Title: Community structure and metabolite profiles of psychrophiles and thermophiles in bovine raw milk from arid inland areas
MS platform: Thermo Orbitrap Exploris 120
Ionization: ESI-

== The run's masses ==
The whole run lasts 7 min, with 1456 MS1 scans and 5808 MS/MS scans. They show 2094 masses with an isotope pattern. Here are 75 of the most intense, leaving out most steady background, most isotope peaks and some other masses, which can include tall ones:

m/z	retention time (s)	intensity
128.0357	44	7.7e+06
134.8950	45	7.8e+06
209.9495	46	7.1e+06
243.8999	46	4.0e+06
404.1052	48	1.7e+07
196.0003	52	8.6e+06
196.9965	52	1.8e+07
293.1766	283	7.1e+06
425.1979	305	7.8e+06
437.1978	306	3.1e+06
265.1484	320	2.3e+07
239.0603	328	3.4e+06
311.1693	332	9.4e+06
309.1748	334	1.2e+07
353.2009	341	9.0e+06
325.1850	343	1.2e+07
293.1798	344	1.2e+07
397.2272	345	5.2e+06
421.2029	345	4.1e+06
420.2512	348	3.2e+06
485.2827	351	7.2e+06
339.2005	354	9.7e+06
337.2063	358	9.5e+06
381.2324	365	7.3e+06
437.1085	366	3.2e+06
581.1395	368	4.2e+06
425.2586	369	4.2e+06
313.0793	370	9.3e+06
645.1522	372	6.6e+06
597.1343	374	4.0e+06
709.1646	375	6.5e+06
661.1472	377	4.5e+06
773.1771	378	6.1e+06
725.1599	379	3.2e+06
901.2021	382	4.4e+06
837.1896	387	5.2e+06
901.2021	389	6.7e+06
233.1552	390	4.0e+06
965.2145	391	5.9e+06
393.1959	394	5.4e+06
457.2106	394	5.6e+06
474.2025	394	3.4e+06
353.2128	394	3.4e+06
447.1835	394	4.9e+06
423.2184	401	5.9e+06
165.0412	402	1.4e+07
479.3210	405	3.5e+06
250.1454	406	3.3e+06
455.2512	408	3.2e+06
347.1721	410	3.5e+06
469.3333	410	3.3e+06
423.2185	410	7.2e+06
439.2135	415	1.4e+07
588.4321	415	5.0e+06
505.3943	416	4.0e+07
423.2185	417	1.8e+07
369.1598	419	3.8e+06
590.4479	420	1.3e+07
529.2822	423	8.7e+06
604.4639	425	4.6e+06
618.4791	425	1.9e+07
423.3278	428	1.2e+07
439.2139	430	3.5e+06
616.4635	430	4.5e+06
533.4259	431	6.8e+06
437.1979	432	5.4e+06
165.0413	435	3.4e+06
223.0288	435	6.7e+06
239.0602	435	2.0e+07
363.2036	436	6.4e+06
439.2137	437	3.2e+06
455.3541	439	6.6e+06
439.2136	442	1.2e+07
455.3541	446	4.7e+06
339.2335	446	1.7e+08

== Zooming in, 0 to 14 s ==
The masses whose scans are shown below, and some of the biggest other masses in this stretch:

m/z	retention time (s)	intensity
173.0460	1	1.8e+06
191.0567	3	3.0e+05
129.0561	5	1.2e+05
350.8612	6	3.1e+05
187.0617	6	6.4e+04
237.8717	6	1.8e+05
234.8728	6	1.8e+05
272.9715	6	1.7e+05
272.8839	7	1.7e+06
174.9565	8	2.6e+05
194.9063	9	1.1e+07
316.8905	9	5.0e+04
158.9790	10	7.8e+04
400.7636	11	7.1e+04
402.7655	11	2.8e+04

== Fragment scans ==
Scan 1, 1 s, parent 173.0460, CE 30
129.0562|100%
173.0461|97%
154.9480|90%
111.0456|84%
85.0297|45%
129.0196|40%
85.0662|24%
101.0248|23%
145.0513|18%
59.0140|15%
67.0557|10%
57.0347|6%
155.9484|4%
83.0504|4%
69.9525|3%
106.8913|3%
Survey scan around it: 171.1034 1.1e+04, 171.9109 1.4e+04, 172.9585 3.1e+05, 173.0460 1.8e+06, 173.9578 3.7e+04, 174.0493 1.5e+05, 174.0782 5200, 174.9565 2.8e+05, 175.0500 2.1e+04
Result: C7H9O5-; most likely C7H10O5 as [M-H]-. No structure assigned. Estimated probability 0.99.
Peak formulas, by exact mass: 57.0347: C3H5O-; 59.0140: C2H3O2-; 67.0557: C5H7-; 85.0297: C4H5O2- loss of C3H4O3; 85.0662: C5H9O- loss of C2O4; 101.0248: C4H5O3- loss of C3H4O2; 111.0456: C6H7O2- loss of CH2O3; 129.0196: C5H5O4- loss of C2H4O; 129.0562: C6H9O3- loss of CO2; 145.0513: C6H9O4- loss of CO; 173.0461: C7H9O5- precursor
Structure candidates for C7H10O5 [M-H]-, most likely first: 2-Oxoheptanedioic acid, O=C(O)CCCCC(=O)C(=O)O, p=30%; C=C(C(=O)O)C(O)CCC(=O)O (in silico), p=5%; 2-(2-oxoethyl)pentanedioic acid, O=CCC(CCC(=O)O)C(=O)O, p=4%; O=C(O)CCC1OC(=O)CC1O (in silico), p=3%; not listed, p=58%

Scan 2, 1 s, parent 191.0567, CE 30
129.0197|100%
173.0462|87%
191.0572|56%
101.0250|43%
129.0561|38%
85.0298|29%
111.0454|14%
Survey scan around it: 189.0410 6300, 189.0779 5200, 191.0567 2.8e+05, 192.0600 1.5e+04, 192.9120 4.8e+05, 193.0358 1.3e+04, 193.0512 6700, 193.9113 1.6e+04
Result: Composition C7H11O6-; not identified further. Estimated probability 1.00.
Peak formulas, by exact mass: 85.0298: C4H5O2-; 101.0250: C4H5O3- loss of C3H6O3; 111.0454: C6H7O2- loss of CH4O4; 129.0197: C5H5O4- loss of C2H6O2; 129.0561: C6H9O3- loss of CH2O3; 173.0462: C7H9O5- loss of H2O; 191.0572: C7H11O6- precursor

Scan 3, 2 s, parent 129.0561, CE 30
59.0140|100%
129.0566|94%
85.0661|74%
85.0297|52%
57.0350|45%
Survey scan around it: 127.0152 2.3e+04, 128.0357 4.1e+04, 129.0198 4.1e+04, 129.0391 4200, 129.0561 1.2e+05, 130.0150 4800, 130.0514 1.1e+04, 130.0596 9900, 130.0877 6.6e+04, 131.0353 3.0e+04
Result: Composition C6H9O3-; not identified further. Estimated probability 1.00.
Peak formulas, by exact mass: 57.0350: C3H5O- loss of C3H4O2; 59.0140: C2H3O2- loss of C4H6O; 85.0297: C4H5O2- loss of C2H4O; 85.0661: C5H9O- loss of CO2; 129.0566: C6H9O3- precursor

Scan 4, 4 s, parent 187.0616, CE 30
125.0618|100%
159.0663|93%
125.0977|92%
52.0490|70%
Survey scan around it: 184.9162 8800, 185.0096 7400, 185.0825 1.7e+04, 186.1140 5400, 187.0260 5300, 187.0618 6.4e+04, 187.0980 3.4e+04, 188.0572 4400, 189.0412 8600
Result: Composition C8H11O5-; not identified further. Estimated probability 0.96.
Peak formulas, by exact mass: 125.0618: C7H9O2- loss of CH2O3; 159.0663: C7H11O4- loss of CO
Structure candidates for C8H12O5 [M-H]-, most likely first: 5-hydroxycyclohexane-1,3-dicarboxylic acid, O=C(O)C1CC(O)CC(C(=O)O)C1, p=15%; 2-hydroxycyclohexane-1,1-dicarboxylic acid, O=C(O)C1(C(=O)O)CCCCC1O, p=3%; not listed, p=82%

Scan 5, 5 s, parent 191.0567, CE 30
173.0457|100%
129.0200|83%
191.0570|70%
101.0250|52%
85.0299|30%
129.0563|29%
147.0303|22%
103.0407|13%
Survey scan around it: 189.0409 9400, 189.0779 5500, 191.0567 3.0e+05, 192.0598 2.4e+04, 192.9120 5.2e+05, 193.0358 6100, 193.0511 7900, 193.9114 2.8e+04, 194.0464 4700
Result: Composition C7H11O6-; not identified further. Estimated probability 1.00.
Peak formulas, by exact mass: 85.0299: C4H5O2-; 101.0250: C4H5O3- loss of C3H6O3; 103.0407: C4H7O3- loss of C3H4O3; 129.0200: C5H5O4- loss of C2H6O2; 129.0563: C6H9O3- loss of CH2O3; 147.0303: C5H7O5- loss of C2H4O; 173.0457: C7H9O5- loss of H2O; 191.0570: C7H11O6- precursor

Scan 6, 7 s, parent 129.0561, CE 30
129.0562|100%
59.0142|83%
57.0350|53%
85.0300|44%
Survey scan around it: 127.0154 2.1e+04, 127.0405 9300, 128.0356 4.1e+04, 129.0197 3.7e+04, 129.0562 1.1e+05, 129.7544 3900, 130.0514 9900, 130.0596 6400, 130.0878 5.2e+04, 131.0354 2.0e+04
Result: Composition C6H9O3-; not identified further. Estimated probability 1.00.
Peak formulas, by exact mass: 57.0350: C3H5O- loss of C3H4O2; 59.0142: C2H3O2- loss of C4H6O; 85.0300: C4H5O2- loss of C2H4O; 129.0562: C6H9O3- precursor

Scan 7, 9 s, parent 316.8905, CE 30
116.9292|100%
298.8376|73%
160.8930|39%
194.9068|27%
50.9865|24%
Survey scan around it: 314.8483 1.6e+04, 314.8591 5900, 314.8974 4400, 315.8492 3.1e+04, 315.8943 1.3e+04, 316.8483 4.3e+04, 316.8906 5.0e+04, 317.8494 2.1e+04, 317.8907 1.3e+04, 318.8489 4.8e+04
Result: Reads as inorganic or metal-containing ion. Estimated probability 0.80.

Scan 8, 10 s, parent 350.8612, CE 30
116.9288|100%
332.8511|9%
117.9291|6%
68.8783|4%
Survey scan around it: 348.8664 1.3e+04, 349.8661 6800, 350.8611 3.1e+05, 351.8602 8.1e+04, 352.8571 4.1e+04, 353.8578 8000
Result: Reads as inorganic or metal-containing ion. Estimated probability 0.80.

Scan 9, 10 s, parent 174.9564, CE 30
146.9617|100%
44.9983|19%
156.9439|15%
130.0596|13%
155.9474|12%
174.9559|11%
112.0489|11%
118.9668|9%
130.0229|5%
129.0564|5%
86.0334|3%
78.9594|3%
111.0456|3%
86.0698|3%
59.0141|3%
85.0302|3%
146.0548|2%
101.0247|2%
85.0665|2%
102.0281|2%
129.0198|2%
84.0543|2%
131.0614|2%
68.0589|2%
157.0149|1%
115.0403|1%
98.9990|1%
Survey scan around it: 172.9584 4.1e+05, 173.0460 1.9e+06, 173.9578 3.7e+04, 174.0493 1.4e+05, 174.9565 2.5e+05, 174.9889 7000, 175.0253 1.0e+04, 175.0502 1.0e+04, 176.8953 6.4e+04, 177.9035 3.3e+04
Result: Mass differences fit CO to 146.9617. No formula scored well. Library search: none.

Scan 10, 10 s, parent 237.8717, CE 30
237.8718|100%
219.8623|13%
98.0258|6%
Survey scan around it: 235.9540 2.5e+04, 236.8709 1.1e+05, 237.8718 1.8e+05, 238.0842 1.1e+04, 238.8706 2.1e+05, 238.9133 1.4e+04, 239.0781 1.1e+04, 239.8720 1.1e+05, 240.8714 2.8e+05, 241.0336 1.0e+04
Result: Reads as inorganic or metal-containing ion. This scan alone may not settle the call. Estimated probability 0.78.

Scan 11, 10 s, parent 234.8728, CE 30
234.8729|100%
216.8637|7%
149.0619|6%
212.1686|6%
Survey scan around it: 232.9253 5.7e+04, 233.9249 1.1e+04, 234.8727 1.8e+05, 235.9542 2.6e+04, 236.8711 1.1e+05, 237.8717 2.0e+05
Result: Reads as inorganic or metal-containing ion. This scan alone may not settle the call. Estimated probability 0.78.

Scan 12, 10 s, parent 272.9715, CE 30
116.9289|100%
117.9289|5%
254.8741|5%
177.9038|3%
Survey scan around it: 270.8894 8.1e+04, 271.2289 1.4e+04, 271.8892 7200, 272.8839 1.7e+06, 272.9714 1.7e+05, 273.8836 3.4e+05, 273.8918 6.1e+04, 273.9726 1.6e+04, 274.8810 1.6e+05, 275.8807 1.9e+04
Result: Reads as inorganic or metal-containing ion. Estimated probability 0.80. The spectrum may be mixed.

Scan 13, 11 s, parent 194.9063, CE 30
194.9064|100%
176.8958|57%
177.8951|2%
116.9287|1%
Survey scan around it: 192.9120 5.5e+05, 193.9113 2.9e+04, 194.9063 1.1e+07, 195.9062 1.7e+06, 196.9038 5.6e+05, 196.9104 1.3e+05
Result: Reads as inorganic or metal-containing ion. Estimated probability 0.80.

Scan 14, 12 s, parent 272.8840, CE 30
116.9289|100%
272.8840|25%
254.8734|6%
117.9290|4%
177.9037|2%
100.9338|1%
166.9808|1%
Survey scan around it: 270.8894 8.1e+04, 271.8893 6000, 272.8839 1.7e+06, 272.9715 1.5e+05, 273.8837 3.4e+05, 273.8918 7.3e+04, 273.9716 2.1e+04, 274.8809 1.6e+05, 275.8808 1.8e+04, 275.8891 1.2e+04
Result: Reads as inorganic or metal-containing ion. Estimated probability 0.80.

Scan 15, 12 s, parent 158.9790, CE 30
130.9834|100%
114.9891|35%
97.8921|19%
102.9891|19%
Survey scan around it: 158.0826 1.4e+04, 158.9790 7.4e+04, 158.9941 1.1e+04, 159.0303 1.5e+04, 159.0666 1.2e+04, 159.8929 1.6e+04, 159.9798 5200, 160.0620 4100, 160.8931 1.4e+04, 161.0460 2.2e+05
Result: Tentative composition CH3O9-. This scan alone may not settle the call. Estimated probability 0.70.

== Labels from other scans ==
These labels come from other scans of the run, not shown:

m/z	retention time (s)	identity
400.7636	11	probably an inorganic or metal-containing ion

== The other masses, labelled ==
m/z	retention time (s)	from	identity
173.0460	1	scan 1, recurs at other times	probably C7H10O5 [M-H]- (perhaps background, or a peak's tail)
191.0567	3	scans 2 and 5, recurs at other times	C7H11O6- (perhaps background, or a peak's tail)
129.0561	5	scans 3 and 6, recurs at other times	C6H9O3- (perhaps background, or a peak's tail)
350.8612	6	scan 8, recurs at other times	probably an inorganic or metal-containing ion (perhaps background, or a peak's tail)
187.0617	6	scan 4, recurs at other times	C8H11O5- (perhaps background, or a peak's tail)
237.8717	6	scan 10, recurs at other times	probably an inorganic or metal-containing ion (perhaps background, or a peak's tail)
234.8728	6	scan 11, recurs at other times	probably an inorganic or metal-containing ion (perhaps background, or a peak's tail)
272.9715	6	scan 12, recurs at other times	probably an inorganic or metal-containing ion (perhaps background, or a peak's tail)
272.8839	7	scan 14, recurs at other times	probably an inorganic or metal-containing ion (perhaps background, or a peak's tail)
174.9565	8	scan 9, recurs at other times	unknown (perhaps background, or a peak's tail)
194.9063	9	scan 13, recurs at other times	probably an inorganic or metal-containing ion (perhaps background, or a peak's tail)
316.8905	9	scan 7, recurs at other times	probably an inorganic or metal-containing ion (perhaps background, or a peak's tail)
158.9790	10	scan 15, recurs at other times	tentatively CH3O9- (perhaps background, or a peak's tail)
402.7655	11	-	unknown